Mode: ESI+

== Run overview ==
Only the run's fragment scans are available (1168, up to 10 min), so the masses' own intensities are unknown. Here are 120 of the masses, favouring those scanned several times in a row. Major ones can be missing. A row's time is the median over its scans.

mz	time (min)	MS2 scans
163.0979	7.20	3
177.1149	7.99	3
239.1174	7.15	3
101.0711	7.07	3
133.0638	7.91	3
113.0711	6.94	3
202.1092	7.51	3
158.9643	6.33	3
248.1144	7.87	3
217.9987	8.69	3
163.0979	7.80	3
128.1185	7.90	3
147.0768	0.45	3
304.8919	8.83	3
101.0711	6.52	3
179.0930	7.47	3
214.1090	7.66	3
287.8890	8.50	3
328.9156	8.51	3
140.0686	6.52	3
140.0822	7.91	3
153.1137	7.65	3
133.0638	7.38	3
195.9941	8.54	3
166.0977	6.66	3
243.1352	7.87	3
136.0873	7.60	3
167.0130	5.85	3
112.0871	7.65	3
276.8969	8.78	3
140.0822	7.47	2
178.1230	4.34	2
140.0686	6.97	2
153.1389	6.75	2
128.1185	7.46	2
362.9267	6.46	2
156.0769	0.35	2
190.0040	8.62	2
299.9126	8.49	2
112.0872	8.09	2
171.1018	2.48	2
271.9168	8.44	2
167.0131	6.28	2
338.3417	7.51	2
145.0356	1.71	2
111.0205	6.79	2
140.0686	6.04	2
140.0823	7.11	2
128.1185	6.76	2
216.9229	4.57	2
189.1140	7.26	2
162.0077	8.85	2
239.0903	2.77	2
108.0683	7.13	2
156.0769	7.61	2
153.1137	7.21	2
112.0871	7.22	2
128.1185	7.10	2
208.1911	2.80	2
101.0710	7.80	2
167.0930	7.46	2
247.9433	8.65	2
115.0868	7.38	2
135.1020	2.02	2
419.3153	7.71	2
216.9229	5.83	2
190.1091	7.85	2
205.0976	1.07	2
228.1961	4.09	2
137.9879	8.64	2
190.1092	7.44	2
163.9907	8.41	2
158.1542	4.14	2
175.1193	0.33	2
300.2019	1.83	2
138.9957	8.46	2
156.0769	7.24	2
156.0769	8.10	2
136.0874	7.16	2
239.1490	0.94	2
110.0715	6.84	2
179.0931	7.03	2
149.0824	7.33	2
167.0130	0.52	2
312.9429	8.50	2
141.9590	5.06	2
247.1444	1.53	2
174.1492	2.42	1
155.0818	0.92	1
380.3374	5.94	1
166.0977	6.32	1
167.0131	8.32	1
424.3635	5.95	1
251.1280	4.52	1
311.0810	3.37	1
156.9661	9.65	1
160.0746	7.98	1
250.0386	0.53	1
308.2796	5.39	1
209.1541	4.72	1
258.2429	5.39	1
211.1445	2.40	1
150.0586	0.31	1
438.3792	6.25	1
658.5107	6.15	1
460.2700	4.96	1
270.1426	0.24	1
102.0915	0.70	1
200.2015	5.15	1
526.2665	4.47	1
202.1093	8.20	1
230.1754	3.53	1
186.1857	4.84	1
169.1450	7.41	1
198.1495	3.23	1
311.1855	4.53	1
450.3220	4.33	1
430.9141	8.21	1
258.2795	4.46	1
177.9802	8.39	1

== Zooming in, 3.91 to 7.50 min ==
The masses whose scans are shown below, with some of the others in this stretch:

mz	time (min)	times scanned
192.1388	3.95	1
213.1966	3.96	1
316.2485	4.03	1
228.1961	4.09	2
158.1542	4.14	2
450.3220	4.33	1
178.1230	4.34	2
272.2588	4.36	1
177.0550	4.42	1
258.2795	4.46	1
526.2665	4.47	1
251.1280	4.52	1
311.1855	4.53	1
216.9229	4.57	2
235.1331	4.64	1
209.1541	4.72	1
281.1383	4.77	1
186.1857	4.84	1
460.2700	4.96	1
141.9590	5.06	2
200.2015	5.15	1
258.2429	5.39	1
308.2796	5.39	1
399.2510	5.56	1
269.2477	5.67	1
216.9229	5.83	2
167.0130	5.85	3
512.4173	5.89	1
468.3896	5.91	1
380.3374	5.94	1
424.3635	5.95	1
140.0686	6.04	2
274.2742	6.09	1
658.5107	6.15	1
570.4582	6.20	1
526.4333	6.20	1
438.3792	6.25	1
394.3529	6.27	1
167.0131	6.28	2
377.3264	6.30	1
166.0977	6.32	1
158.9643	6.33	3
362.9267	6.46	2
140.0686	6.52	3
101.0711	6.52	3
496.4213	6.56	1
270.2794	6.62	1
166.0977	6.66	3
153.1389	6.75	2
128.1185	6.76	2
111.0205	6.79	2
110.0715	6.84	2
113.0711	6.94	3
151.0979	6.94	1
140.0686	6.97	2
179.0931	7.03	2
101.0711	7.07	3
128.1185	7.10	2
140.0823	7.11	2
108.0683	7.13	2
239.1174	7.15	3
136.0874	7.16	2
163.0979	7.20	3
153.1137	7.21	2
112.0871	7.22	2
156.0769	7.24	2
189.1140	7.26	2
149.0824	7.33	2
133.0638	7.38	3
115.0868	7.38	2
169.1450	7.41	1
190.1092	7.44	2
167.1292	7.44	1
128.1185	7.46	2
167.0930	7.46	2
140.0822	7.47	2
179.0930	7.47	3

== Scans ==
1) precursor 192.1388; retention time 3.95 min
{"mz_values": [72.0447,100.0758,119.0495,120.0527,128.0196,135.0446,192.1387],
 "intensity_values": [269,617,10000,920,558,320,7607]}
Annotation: Ion formula C12H18NO+; adduct and structure open. Confidence 1.00. Class: Benzene and substituted derivatives.
Peaks: m/z 100.0758 C5H10NO+ (C7H8 lost); m/z 119.0495 C8H7O+ (C4H11N lost); m/z 192.1387 precursor

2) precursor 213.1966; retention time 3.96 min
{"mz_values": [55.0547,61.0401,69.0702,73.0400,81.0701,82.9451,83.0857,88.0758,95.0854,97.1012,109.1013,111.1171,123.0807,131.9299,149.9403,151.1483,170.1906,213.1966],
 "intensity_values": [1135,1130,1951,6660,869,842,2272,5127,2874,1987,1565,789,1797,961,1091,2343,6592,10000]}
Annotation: Ion C12H25N2O+, likely [M+H]+ of C12H24N2O; structure open. Confidence 0.90.
Peaks: m/z 55.0547 C4H7+ (C8H18N2O lost); m/z 69.0702 C5H9+ (C7H16N2O lost); m/z 73.0400 C2H5N2O+ (C10H20 lost); m/z 81.0701 C6H9+ (C6H16N2O lost); m/z 83.0857 C6H11+ (C6H14N2O lost); m/z 88.0758 C4H10NO+ (C8H15N lost); m/z 95.0854 C7H11+ (C5H14N2O lost); m/z 97.1012 C7H13+ (C5H12N2O lost); m/z 109.1013 C8H13+ (C4H12N2O lost); m/z 111.1171 C8H15+ (C4H10N2O lost); m/z 151.1483 C11H19+ (CH6N2O lost); m/z 170.1906 C11H24N+ (HNCO lost); m/z 213.1966 precursor
Ranked candidates for C12H24N2O [M+H]+: C=CCCCCCCCCCNC(N)=O (in silico): 0.20; 5-nonyl-4,5-dihydro-1,3-oxazol-2-amine, CCCCCCCCCC1CN=C(N)O1: 0.05; none of these: 0.75

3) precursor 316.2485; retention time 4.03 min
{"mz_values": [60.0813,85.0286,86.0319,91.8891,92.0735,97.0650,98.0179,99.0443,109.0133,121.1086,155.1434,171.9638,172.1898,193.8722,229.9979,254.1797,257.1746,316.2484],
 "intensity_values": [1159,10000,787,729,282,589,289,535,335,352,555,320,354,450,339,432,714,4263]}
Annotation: Fragments are those of a acylcarnitine. Mass fits CAR 10:0, C17H33NO4, as [M+H]+.
Peaks: m/z 60.0813 C3H10N+; m/z 85.0286 C4H5O2+; m/z 97.0650 C6H9O+; m/z 99.0443 C5H7O2+; m/z 155.1434 C10H19O+ (C7H15NO3 lost); m/z 257.1746 C14H25O4+ (C3H9N lost); m/z 316.2484 precursor

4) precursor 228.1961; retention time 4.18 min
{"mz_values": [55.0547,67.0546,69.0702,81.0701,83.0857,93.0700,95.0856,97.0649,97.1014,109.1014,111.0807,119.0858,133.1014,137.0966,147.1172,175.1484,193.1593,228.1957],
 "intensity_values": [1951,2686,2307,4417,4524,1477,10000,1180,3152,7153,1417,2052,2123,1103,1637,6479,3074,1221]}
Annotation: Ion formula C13H26NO2+; adduct and structure open. Confidence 1.00. Class: Fatty Acyls.
Peaks: m/z 55.0547 C4H7+ (C9H19NO2 lost); m/z 67.0546 C5H7+ (C8H19NO2 lost); m/z 69.0702 C5H9+ (C8H17NO2 lost); m/z 81.0701 C6H9+ (C7H17NO2 lost); m/z 83.0857 C6H11+ (C7H15NO2 lost); m/z 93.0700 C7H9+; m/z 95.0856 C7H11+ (C6H15NO2 lost); m/z 97.0649 C6H9O+ (C7H17NO lost); m/z 97.1014 C7H13+ (C6H13NO2 lost); m/z 109.1014 C8H13+ (C5H13NO2 lost); m/z 111.0807 C7H11O+ (C6H15NO lost); m/z 119.0858 C9H11+; m/z 133.1014 C10H13+; m/z 147.1172 C11H15+; m/z 175.1484 C13H19+ (2 H2O + NH3 lost); m/z 193.1593 C13H21O+ (H2O + NH3 lost); m/z 228.1957 precursor

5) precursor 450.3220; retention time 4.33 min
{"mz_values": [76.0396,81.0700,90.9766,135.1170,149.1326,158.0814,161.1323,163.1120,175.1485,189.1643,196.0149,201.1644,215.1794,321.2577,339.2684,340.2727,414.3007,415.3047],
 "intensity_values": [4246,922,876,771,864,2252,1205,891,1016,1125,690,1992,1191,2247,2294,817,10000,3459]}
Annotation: [M+H]+ of C26H43NO5: Glycoursodeoxycholic acid, CC(CCC(=O)NCC(=O)O)C1CCC2C3C(O)CC4CC(O)CCC4(C)C3CCC12C, or an isomer much like it. Confidence 0.97.
Peaks: m/z 76.0396 C2H6NO2+; m/z 81.0700 C6H9+; m/z 135.1170 C10H15+; m/z 149.1326 C11H17+; m/z 158.0814 C7H12NO3+; m/z 161.1323 C12H17+; m/z 163.1120 C11H15O+; m/z 175.1485 C13H19+; m/z 189.1643 C14H21+; m/z 201.1644 C15H21+; m/z 215.1794 C16H23+; m/z 321.2577 C24H33+; m/z 339.2684 C24H35O+; m/z 414.3007 C26H40NO3+ (2 H2O lost)
Ranked candidates for C26H43NO5 [M+H]+: Glycoursodeoxycholic acid, CC(CCC(=O)NCC(=O)O)C1CCC2C3C(O)CC4CC(O)CCC4(C)C3CCC12C: 0.39; glycodeoxycholic acid, CC(CCC(=O)NCC(=O)O)C1CCC2C3CCC4CC(O)CCC4(C)C3CC(O)C12C: 0.06; Glycohyodeoxycholic acid, CC(CCC(=O)NCC(=O)O)C1CCC2C3CC(O)C4CC(O)CCC4(C)C3CCC12C: 0.05; none of these: 0.50

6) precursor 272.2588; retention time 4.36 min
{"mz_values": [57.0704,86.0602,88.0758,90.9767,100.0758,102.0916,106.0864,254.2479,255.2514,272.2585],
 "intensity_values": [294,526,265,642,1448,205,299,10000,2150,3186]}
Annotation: Ion C16H34NO2+, likely [M+H]+ of C16H33NO2; structure open. Confidence 0.80.
Peaks: m/z 86.0602 C4H8NO+ (C12H26O lost); m/z 100.0758 C5H10NO+ (C11H24O lost); m/z 254.2479 C16H32NO+ (H2O lost); m/z 272.2585 precursor
Ranked candidates for C16H33NO2 [M+H]+: CCCCCCCCCCCCN1CCOC(O)C1 (in silico): 0.11; none of these: 0.89

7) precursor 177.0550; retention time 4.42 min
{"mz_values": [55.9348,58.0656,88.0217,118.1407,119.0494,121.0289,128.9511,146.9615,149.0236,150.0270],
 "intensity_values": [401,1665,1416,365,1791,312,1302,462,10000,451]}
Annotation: Ion formula C10H9O3+; adduct and structure open. May be an in-source fragment. Confidence 0.97.
Peaks: m/z 119.0494 C8H7O+ (C2H2O2 lost); m/z 149.0236 C8H5O3+ (C2H4 lost)

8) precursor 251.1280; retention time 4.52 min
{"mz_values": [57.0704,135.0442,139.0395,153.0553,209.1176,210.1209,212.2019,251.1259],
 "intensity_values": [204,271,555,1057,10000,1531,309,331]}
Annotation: Ion formula C14H19O4+; adduct and structure open. Confidence 1.00.
Peaks: m/z 139.0395 C7H7O3+ (C7H12O lost); m/z 153.0553 C8H9O3+ (C6H10O lost); m/z 209.1176 C12H17O3+ (C2H2O lost); m/z 251.1259 precursor
Ranked candidates: CCCCCc1oc(CCC(=O)O)c(C(=O)O)c1C as [M+H-H2O]+: 0.12; (7-methoxy-2,2-dimethyl-3,4-dihydrochromen-6-yl) acetate, COc1cc2c(cc1OC(C)=O)CCC(C)(C)O2 as [M+H]+: 0.10; none of these: 0.78

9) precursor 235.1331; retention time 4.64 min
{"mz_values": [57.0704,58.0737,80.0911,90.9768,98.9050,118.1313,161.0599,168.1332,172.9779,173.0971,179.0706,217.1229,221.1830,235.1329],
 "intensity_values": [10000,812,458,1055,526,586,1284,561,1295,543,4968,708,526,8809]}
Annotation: Ion C14H19O3+, likely [M+H]+ of C14H18O3; structure open. Confidence 0.95.
Peaks: m/z 57.0704 C4H9+ (C10H10O3 lost); m/z 161.0599 C10H9O2+ (C4H10O lost); m/z 173.0971 C12H13O+ (C2H6O2 lost); m/z 179.0706 C10H11O3+ (C4H8 lost); m/z 217.1229 C14H17O2+ (H2O lost); m/z 235.1329 precursor
Ranked candidates for C14H18O3 [M+H]+: 7-tert-butyl-5,8-dihydroxy-3,4-dihydro-2H-naphthalen-1-one, CC(C)(C)c1cc(O)c2c(c1O)C(=O)CCC2: 0.09; 1-(3-acetyl-5-tert-butyl-2-hydroxyphenyl)ethanone, CC(=O)c1cc(C(C)(C)C)cc(C(C)=O)c1O: 0.04; CC(C)(C)c1cc(C(=O)O)c(O)c2c1CCC2: 0.04; none of these: 0.83

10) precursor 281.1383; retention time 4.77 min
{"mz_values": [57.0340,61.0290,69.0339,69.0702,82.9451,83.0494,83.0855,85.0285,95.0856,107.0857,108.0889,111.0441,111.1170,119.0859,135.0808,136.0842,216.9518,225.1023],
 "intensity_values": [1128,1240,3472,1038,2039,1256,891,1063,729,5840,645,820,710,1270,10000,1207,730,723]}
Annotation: Ion formula C15H21O5+; adduct and structure open. Confidence 1.00.
Peaks: m/z 57.0340 C3H5O+; m/z 61.0290 C2H5O2+; m/z 69.0339 C4H5O+; m/z 69.0702 C5H9+; m/z 83.0494 C5H7O+ (C10H14O4 lost); m/z 83.0855 C6H11+ (C9H10O5 lost); m/z 85.0285 C4H5O2+ (C11H16O3 lost); m/z 95.0856 C7H11+ (C8H10O5 lost); m/z 107.0857 C8H11+ (C7H10O5 lost); m/z 111.0441 C6H7O2+ (C9H14O3 lost); m/z 111.1170 C8H15+ (C7H6O5 lost); m/z 119.0859 C9H11+ (C6H10O5 lost); m/z 135.0808 C9H11O+ (C6H10O4 lost)
Ranked candidates for C15H22O6 [M+H-H2O]+: Cc1ccc(C2OC(CO)C(O)C(C(O)CO)O2)cc1C: 0.27; Cc1ccc(C2OCC(O)C(C(O)C(O)CO)O2)cc1C: 0.09; Cc1ccc(C2OCC(O)C(C(O)C(O)CO)O2)c(C)c1: 0.07; none of these: 0.57

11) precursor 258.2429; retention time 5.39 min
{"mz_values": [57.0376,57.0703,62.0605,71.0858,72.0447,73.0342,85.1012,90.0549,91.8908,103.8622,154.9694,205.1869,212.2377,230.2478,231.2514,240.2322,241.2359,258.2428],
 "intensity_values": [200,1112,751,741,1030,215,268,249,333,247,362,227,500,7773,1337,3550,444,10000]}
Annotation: Ion C15H32NO2+, likely [M+H]+ of C15H31NO2; structure open. Confidence 0.93.
Peaks: m/z 57.0703 C4H9+; m/z 62.0605 C2H8NO+ (C13H24O lost); m/z 71.0858 C5H11+ (C10H21NO2 lost); m/z 72.0447 C3H6NO+ (C12H26O lost); m/z 212.2377 C14H30N+ (CH2O2 lost); m/z 230.2478 C14H32NO+ (CO lost); m/z 240.2322 C15H30NO+ (H2O lost); m/z 258.2428 precursor
Ranked candidates for C15H31NO2 [M+H]+: CCCCCCCCCCCCN(C=O)CCO (in silico): 0.20; none of these: 0.80

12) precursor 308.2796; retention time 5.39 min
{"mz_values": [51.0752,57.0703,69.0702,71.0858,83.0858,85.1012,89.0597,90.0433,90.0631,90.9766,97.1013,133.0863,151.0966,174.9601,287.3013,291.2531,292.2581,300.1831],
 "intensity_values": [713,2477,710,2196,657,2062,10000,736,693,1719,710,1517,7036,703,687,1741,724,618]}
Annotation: Ion C16H38NO4+, likely [M+NH4]+ of C16H34O4; structure open. Confidence 0.97. Class: Organooxygen compounds.
Peaks: m/z 57.0703 C4H9+; m/z 69.0702 C5H9+; m/z 71.0858 C5H11+; m/z 83.0858 C6H11+; m/z 85.1012 C6H13+; m/z 97.1013 C7H13+; m/z 151.0966 C6H15O4+ (C10H23N lost); m/z 291.2531 C16H35O4+ (NH3 lost)
Ranked candidates for C16H34O4 [M+NH4]+: 2-[2-(2-decoxyethoxy)ethoxy]ethanol, CCCCCCCCCCOCCOCCOCCO: 0.49; 2-[2-[2-(8-methylnonoxy)ethoxy]ethoxy]ethanol, CC(C)CCCCCCCOCCOCCOCCO: 0.14; 2-[2-[2-(3-methylnonoxy)ethoxy]ethoxy]ethanol, CCCCCCC(C)CCOCCOCCOCCO: 0.06; 2-[2-[2-(7-methylnonoxy)ethoxy]ethoxy]ethanol, CCC(C)CCCCCCOCCOCCOCCO: 0.04; none of these: 0.27

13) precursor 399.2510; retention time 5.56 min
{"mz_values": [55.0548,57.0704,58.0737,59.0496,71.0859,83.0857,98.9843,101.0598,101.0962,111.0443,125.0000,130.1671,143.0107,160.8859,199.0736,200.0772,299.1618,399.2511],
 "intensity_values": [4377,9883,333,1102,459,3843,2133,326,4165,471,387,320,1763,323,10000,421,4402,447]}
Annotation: Best structure, with high confidence: Tri(butoxyethyl)phosphate, CCCCOCCOP(=O)(OCCOCCCC)OCCOCCCC (C18H39O7P, [M+H]+). Confidence 0.97. Class: Organic phosphoric acids and derivatives.
Peaks: m/z 55.0548 C4H7+; m/z 57.0704 C4H9+; m/z 59.0496 C3H7O+; m/z 71.0859 C5H11+; m/z 83.0857 C6H11+; m/z 98.9843 H4O4P+; m/z 101.0962 C6H13O+; m/z 111.0443 C6H7O2+; m/z 143.0107 C2H8O5P+; m/z 199.0736 C6H16O5P+; m/z 299.1618 C12H28O6P+ (C6H12O lost); m/z 399.2511 precursor
Ranked candidates for C18H39O7P [M+H]+: Tri(butoxyethyl)phosphate, CCCCOCCOP(=O)(OCCOCCCC)OCCOCCCC: 0.97; none of these: 0.03

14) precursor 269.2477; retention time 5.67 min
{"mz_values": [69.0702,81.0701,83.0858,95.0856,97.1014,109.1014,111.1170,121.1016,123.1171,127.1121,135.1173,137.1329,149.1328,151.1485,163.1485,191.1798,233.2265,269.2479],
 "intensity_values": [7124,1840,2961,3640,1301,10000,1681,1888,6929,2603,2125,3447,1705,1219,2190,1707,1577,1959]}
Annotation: Ion C17H33O2+, likely [M+H]+ of C17H32O2; structure open. Confidence 0.86.
Peaks: m/z 69.0702 C5H9+; m/z 81.0701 C6H9+ (C11H24O2 lost); m/z 83.0858 C6H11+ (C11H22O2 lost); m/z 95.0856 C7H11+ (C10H22O2 lost); m/z 97.1014 C7H13+ (C10H20O2 lost); m/z 109.1014 C8H13+ (C9H20O2 lost); m/z 111.1170 C8H15+ (C9H18O2 lost); m/z 121.1016 C9H13+; m/z 123.1171 C9H15+ (C8H18O2 lost); m/z 127.1121 C8H15O+ (C9H18O lost); m/z 135.1173 C10H15+; m/z 137.1329 C10H17+ (C7H16O2 lost); m/z 151.1485 C11H19+ (C6H14O2 lost); m/z 191.1798 C14H23+; m/z 233.2265 C17H29+ (2 H2O lost); m/z 269.2479 precursor
Ranked candidates for C17H32O2 [M+H]+: CC(O)CC1C(C)(O)CCC2C(C)(C)CCCC21C: 0.16; none of these: 0.84

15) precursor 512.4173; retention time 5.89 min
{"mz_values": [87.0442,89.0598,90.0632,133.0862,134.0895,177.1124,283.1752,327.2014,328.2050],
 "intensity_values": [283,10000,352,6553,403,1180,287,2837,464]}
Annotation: Ion C26H58NO8+, likely [M+NH4]+ of C26H54O8; structure open. Confidence 0.96. Class: Organooxygen compounds.
Peaks: m/z 89.0598 C4H9O2+; m/z 133.0862 C6H13O3+; m/z 177.1124 C8H17O4+; m/z 327.2014 C14H31O8+ (C12H27N lost)

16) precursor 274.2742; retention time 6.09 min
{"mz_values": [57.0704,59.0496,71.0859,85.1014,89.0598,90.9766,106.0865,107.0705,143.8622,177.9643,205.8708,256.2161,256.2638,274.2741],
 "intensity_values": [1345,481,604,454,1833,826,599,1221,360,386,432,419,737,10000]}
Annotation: Ion formula C16H36NO2+; adduct and structure open. Confidence 0.99.
Peaks: m/z 57.0704 C4H9+; m/z 59.0496 C3H7O+; m/z 71.0859 C5H11+; m/z 85.1014 C6H13+ (C10H23NO2 lost); m/z 106.0865 C4H12NO2+ (C12H24 lost); m/z 256.2638 C16H34NO+ (H2O lost); m/z 274.2741 precursor

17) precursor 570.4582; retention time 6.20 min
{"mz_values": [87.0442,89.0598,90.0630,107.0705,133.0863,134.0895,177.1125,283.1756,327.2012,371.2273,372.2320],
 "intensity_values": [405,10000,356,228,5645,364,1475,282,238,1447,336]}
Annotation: Ion C29H64NO9+, likely [M+NH4]+ of C29H60O9; structure open. Confidence 0.96. Class: Organooxygen compounds.
Peaks: m/z 87.0442 C4H7O2+; m/z 89.0598 C4H9O2+; m/z 133.0863 C6H13O3+; m/z 177.1125 C8H17O4+; m/z 371.2273 C16H35O9+ (C13H29N lost)
Ranked candidates for C29H60O9 [M+NH4]+: CCCCCCCCCCCC(C)OCCOCCOCCOCCOCCOCCOCCOCCO: 0.26; CCCCCCCCCCCCCOCCOCCOCCOCCOCCOCCOCCOCCO: 0.14; CCCCCCCCCCC(CC)OCCOCCOCCOCCOCCOCCOCCOCCO (in silico): 0.04; CCCCCCC(CCCCCC)OCCOCCOCCOCCOCCOCCOCCOCCO (in silico): 0.03; none of these: 0.53

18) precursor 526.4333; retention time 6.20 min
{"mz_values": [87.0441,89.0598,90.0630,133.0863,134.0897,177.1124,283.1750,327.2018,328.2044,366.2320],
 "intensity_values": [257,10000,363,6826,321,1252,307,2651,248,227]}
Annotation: Ion C27H60NO8+, likely [M+NH4]+ of C27H56O8; structure open. Confidence 0.98. Class: Organooxygen compounds.
Peaks: m/z 327.2018 C14H31O8+ (C13H29N lost)
Ranked candidates for C27H56O8 [M+NH4]+: CCCCCCCCCCCCCOCCOCCOCCOCCOCCOCCOCCO: 0.19; CCCCCCCCCCCC(C)OCCOCCOCCOCCOCCOCCOCCO (in silico): 0.10; none of these: 0.71

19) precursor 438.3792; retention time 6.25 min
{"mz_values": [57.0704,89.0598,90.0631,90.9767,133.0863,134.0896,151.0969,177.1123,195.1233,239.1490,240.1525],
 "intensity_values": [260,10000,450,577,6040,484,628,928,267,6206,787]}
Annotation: Ion C23H52NO6+, likely [M+NH4]+ of C23H48O6; structure open. Confidence 0.90.
Peaks: m/z 151.0969 C6H15O4+; m/z 239.1490 C10H23O6+ (C13H29N lost)
Ranked candidates for C23H48O6 [M+NH4]+: 2-[2-[2-[2-(2-tridecoxyethoxy)ethoxy]ethoxy]ethoxy]ethanol, CCCCCCCCCCCCCOCCOCCOCCOCCOCCO: 0.13; CCCCCCCCCCCC(C)OCCOCCOCCOCCOCCO (in silico): 0.08; CCCCCCCC(CCCCC)OCCOCCOCCOCCOCCO: 0.03; none of these: 0.76

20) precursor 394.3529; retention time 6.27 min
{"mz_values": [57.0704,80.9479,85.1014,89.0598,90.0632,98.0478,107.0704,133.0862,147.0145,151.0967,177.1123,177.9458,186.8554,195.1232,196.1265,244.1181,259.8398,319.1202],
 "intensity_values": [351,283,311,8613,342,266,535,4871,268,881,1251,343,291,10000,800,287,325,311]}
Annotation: Ion C21H48NO5+, likely [M+NH4]+ of C21H44O5; structure open. Confidence 0.98. Class: Organooxygen compounds.
Peaks: m/z 107.0704 C4H11O3+; m/z 151.0967 C6H15O4+; m/z 195.1232 C8H19O5+ (C13H29N lost)
Ranked candidates for C21H44O5 [M+NH4]+: 2-[2-[2-(2-tridecoxyethoxy)ethoxy]ethoxy]ethanol, CCCCCCCCCCCCCOCCOCCOCCOCCO: 0.13; 2-[2-[2-(2-tridecan-7-yloxyethoxy)ethoxy]ethoxy]ethanol, CCCCCCC(CCCCCC)OCCOCCOCCOCCO: 0.06; CCCCCCCCCCCC(C)OCCOCCOCCOCCO (in silico): 0.04; none of these: 0.77

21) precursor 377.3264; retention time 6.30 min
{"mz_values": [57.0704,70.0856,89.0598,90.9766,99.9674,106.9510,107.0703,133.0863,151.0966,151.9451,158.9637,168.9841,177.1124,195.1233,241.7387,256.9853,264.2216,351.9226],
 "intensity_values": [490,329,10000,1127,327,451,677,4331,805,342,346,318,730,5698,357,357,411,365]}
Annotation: Elutes with scan 20, and the two masses fit one molecule, C21H44O5, as [M+NH4]+ there and [M+H]+ here. So this ion is probably C21H45O5+.
Peaks: m/z 57.0704 C4H9+; m/z 107.0703 C4H11O3+; m/z 151.0966 C6H15O4+; m/z 195.1233 C8H19O5+ (C13H26 lost)
Ranked candidates for C21H44O5 [M+H]+: 2-[2-[2-(2-tridecoxyethoxy)ethoxy]ethoxy]ethanol, CCCCCCCCCCCCCOCCOCCOCCOCCO: 0.46; 2-[2-[2-[2-(11-methyldodecoxy)ethoxy]ethoxy]ethoxy]ethanol, CC(C)CCCCCCCCCCOCCOCCOCCOCCO: 0.03; none of these: 0.51

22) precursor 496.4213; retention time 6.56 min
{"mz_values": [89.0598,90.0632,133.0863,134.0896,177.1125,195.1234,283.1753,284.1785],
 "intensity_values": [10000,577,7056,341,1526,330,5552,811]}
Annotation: Ion C26H58NO7+, likely [M+NH4]+ of C26H54O7; structure open. Confidence 0.91.
Peaks: m/z 283.1753 C12H27O7+

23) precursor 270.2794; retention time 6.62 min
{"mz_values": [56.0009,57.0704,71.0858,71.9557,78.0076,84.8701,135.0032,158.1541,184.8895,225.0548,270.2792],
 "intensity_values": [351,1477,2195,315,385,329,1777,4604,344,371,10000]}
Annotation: Ion C17H36NO+, likely [M+H]+ of C17H35NO; structure open. Confidence 0.95.
Peaks: m/z 57.0704 C4H9+; m/z 71.0858 C5H11+ (C12H25NO lost); m/z 158.1541 C9H20NO+ (C8H16 lost); m/z 270.2792 precursor
Ranked candidates for C17H35NO [M+H]+: N,N-bis(2-ethylhexyl)formamide, CCCCC(CC)CN(C=O)CC(CC)CCCC: 0.24; N-octylnonanamide, CCCCCCCCNC(=O)CCCCCCCC: 0.06; N,N-dioctylformamide, CCCCCCCCN(C=O)CCCCCCCC: 0.04; none of these: 0.66

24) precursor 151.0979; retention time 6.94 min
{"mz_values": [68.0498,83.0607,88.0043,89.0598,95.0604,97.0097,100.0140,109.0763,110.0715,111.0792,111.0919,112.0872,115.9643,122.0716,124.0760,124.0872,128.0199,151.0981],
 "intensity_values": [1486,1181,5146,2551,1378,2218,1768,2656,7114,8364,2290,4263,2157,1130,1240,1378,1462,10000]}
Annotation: Ion formula C7H11N4+; adduct and structure open. Confidence 0.99.
Peaks: m/z 68.0498 C4H6N+ (C3H5N3 lost); m/z 83.0607 C4H7N2+ (C3H4N2 lost); m/z 95.0604 C5H7N2+ (C2H4N2 lost); m/z 109.0763 C6H9N2+ (CH2N2 lost); m/z 110.0715 C5H8N3+ (C2H3N lost); m/z 111.0919 C6H11N2+ (CN2 lost); m/z 112.0872 C5H10N3+ (C2HN lost); m/z 122.0716 C6H8N3+ (CH3N lost); m/z 124.0872 C6H10N3+ (HCN lost); m/z 151.0981 precursor

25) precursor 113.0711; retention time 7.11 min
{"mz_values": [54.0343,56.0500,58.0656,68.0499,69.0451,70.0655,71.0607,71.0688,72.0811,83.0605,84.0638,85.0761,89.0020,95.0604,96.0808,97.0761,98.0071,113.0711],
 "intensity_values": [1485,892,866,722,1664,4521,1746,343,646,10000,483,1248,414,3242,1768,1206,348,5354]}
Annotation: Ion C5H9N2O+, likely [M+H]+ of C5H8N2O; structure open. Confidence 0.77.
Peaks: m/z 54.0343 C3H4N+ (C2H5NO lost); m/z 56.0500 C3H6N+ (C2H3NO lost); m/z 58.0656 C3H8N+ (C2HNO lost); m/z 68.0499 C4H6N+ (CH3NO lost); m/z 69.0451 C3H5N2+ (C2H4O lost); m/z 70.0655 C4H8N+ (HNCO lost); m/z 71.0607 C3H7N2+ (C2H2O lost); m/z 83.0605 C4H7N2+ (CH2O lost); m/z 85.0761 C4H9N2+ (CO lost); m/z 95.0604 C5H7N2+ (H2O lost); m/z 113.0711 precursor

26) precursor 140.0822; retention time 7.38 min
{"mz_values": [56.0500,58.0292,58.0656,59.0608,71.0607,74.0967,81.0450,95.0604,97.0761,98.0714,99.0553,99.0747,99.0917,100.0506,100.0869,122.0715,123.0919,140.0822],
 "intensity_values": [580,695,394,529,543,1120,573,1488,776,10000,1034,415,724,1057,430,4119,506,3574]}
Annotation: Ion formula C6H10N3O+; adduct and structure open. Confidence 0.99.
Peaks: m/z 56.0500 C3H6N+ (C3H4N2O lost); m/z 58.0292 C2H4NO+ (C4H6N2 lost); m/z 59.0608 C2H7N2+ (C4H3NO lost); m/z 71.0607 C3H7N2+ (C3H3NO lost); m/z 81.0450 C4H5N2+ (C2H5NO lost); m/z 95.0604 C5H7N2+ (CH3NO lost); m/z 97.0761 C5H9N2+ (HNCO lost); m/z 98.0714 C4H8N3+ (C2H2O lost); m/z 99.0553 C4H7N2O+ (C2H3N lost); m/z 100.0506 C3H6N3O+ (C3H4 lost); m/z 122.0715 C6H8N3+ (H2O lost); m/z 140.0822 precursor

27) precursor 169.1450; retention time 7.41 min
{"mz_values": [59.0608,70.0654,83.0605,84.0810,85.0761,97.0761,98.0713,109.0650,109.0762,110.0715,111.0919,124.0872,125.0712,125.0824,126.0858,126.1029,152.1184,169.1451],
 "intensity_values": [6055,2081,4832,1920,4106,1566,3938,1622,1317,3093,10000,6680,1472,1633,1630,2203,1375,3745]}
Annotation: Ion C8H17N4+, likely [M+H]+ of C8H16N4; structure open. Confidence 0.81.
Peaks: m/z 59.0608 C2H7N2+ (C6H10N2 lost); m/z 70.0654 C4H8N+ (C4H9N3 lost); m/z 83.0605 C4H7N2+ (C4H10N2 lost); m/z 84.0810 C5H10N+ (C3H7N3 lost); m/z 85.0761 C4H9N2+ (C4H8N2 lost); m/z 97.0761 C5H9N2+ (C3H8N2 lost); m/z 98.0713 C4H8N3+ (C4H9N lost); m/z 109.0762 C6H9N2+ (C2H8N2 lost); m/z 110.0715 C5H8N3+ (C3H9N lost); m/z 111.0919 C6H11N2+ (C2H6N2 lost); m/z 124.0872 C6H10N3+ (C2H7N lost); m/z 125.0824 C5H9N4+ (C3H8 lost); m/z 126.1029 C6H12N3+ (C2H5N lost); m/z 152.1184 C8H14N3+ (NH3 lost); m/z 169.1451 precursor

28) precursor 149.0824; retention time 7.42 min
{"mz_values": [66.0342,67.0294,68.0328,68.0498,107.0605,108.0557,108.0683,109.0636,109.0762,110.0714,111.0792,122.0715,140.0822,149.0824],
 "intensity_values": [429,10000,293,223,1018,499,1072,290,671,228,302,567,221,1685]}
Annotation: Ion formula C7H9N4+; adduct and structure open. Confidence 1.00.
Peaks: m/z 66.0342 C4H4N+ (C3H5N3 lost); m/z 67.0294 C3H3N2+ (C4H6N2 lost); m/z 107.0605 C6H7N2+ (CH2N2 lost); m/z 108.0557 C5H6N3+ (C2H3N lost); m/z 108.0683 C6H8N2+•; m/z 109.0762 C6H9N2+ (CN2 lost); m/z 122.0715 C6H8N3+ (HCN lost); m/z 149.0824 precursor

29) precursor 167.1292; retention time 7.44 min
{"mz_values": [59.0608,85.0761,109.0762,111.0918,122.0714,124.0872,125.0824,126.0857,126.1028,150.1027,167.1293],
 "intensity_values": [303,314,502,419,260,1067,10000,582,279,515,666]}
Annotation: Ion formula C8H15N4+; adduct and structure open. Confidence 1.00.
Peaks: m/z 109.0762 C6H9N2+ (C2H6N2 lost); m/z 111.0918 C6H11N2+ (C2H4N2 lost); m/z 124.0872 C6H10N3+ (C2H5N lost); m/z 125.0824 C5H9N4+ (C3H6 lost); m/z 150.1027 C8H12N3+ (NH3 lost); m/z 167.1293 precursor

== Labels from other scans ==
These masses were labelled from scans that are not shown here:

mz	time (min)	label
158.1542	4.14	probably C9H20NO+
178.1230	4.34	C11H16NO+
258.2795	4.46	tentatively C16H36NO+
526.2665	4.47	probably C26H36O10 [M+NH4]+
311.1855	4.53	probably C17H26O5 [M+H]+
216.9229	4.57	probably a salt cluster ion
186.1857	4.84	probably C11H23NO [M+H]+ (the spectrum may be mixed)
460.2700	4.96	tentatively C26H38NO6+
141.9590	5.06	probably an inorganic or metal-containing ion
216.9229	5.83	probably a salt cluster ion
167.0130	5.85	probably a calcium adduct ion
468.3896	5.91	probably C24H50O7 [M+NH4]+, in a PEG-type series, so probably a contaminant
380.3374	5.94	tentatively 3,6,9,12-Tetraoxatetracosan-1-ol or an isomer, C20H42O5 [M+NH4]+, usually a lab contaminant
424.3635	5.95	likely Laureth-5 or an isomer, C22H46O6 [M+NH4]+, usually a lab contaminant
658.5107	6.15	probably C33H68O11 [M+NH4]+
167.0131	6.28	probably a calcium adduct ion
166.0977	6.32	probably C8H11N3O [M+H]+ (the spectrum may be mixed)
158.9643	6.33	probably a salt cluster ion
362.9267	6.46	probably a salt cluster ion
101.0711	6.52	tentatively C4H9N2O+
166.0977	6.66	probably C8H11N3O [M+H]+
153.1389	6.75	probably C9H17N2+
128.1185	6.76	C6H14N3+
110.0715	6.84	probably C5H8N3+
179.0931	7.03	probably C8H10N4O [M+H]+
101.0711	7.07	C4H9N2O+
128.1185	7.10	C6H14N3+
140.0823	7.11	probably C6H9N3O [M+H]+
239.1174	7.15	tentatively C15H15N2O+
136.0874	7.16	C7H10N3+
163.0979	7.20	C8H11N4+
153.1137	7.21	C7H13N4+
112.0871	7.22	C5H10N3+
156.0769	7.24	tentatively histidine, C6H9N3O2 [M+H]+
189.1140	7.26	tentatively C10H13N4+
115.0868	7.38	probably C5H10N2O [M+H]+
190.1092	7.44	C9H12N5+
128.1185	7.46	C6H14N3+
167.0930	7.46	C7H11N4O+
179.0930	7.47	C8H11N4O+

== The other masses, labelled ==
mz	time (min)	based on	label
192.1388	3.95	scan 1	C12H18NO+
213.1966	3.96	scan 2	probably C12H24N2O [M+H]+
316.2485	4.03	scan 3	CAR 10:0, C17H33NO4 [M+H]+
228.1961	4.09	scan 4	C13H26NO2+
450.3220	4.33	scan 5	Glycoursodeoxycholic acid or an isomer, C26H43NO5 [M+H]+
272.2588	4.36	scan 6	probably C16H33NO2 [M+H]+
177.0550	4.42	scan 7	probably C10H9O3+
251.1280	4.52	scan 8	C14H19O4+
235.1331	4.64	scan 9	probably C14H18O3 [M+H]+
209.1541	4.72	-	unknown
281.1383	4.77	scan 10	C15H21O5+
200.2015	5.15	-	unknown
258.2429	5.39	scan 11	probably C15H31NO2 [M+H]+
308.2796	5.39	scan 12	probably C16H34O4 [M+NH4]+
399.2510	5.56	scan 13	Tri(butoxyethyl)phosphate, C18H39O7P [M+H]+, usually a lab contaminant
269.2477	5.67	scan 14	probably C17H32O2 [M+H]+
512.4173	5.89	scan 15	probably C26H54O8 [M+NH4]+, in a PEG-type series, so probably a contaminant
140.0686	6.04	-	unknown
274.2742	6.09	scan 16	C16H36NO2+
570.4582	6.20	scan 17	probably C29H60O9 [M+NH4]+, in a PEG-type series, so probably a contaminant
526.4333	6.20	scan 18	probably C27H56O8 [M+NH4]+, in a PEG-type series, so probably a contaminant
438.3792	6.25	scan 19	probably C23H48O6 [M+NH4]+, in a PEG-type series, so probably a contaminant
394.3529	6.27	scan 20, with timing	probably [M+NH4]+ of the molecule that gives 377.3264 (C21H44O5)
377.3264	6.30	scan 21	probably C21H44O5 [M+H]+
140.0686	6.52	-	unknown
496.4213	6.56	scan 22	probably C26H54O7 [M+NH4]+, in a PEG-type series, so probably a contaminant
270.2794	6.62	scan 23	probably C17H35NO [M+H]+
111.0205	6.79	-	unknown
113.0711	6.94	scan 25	probably C5H8N2O [M+H]+
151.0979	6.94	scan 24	C7H11N4+
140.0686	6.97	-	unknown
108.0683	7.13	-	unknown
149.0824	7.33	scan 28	C7H9N4+
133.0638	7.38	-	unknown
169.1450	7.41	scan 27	probably C8H16N4 [M+H]+
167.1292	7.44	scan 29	C8H15N4+
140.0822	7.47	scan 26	C6H10N3O+

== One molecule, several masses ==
- At 6.30 min, 2 masses probably come from one molecule, C21H44O5: 377.3264 [M+H]+ and 394.3529 [M+NH4]+.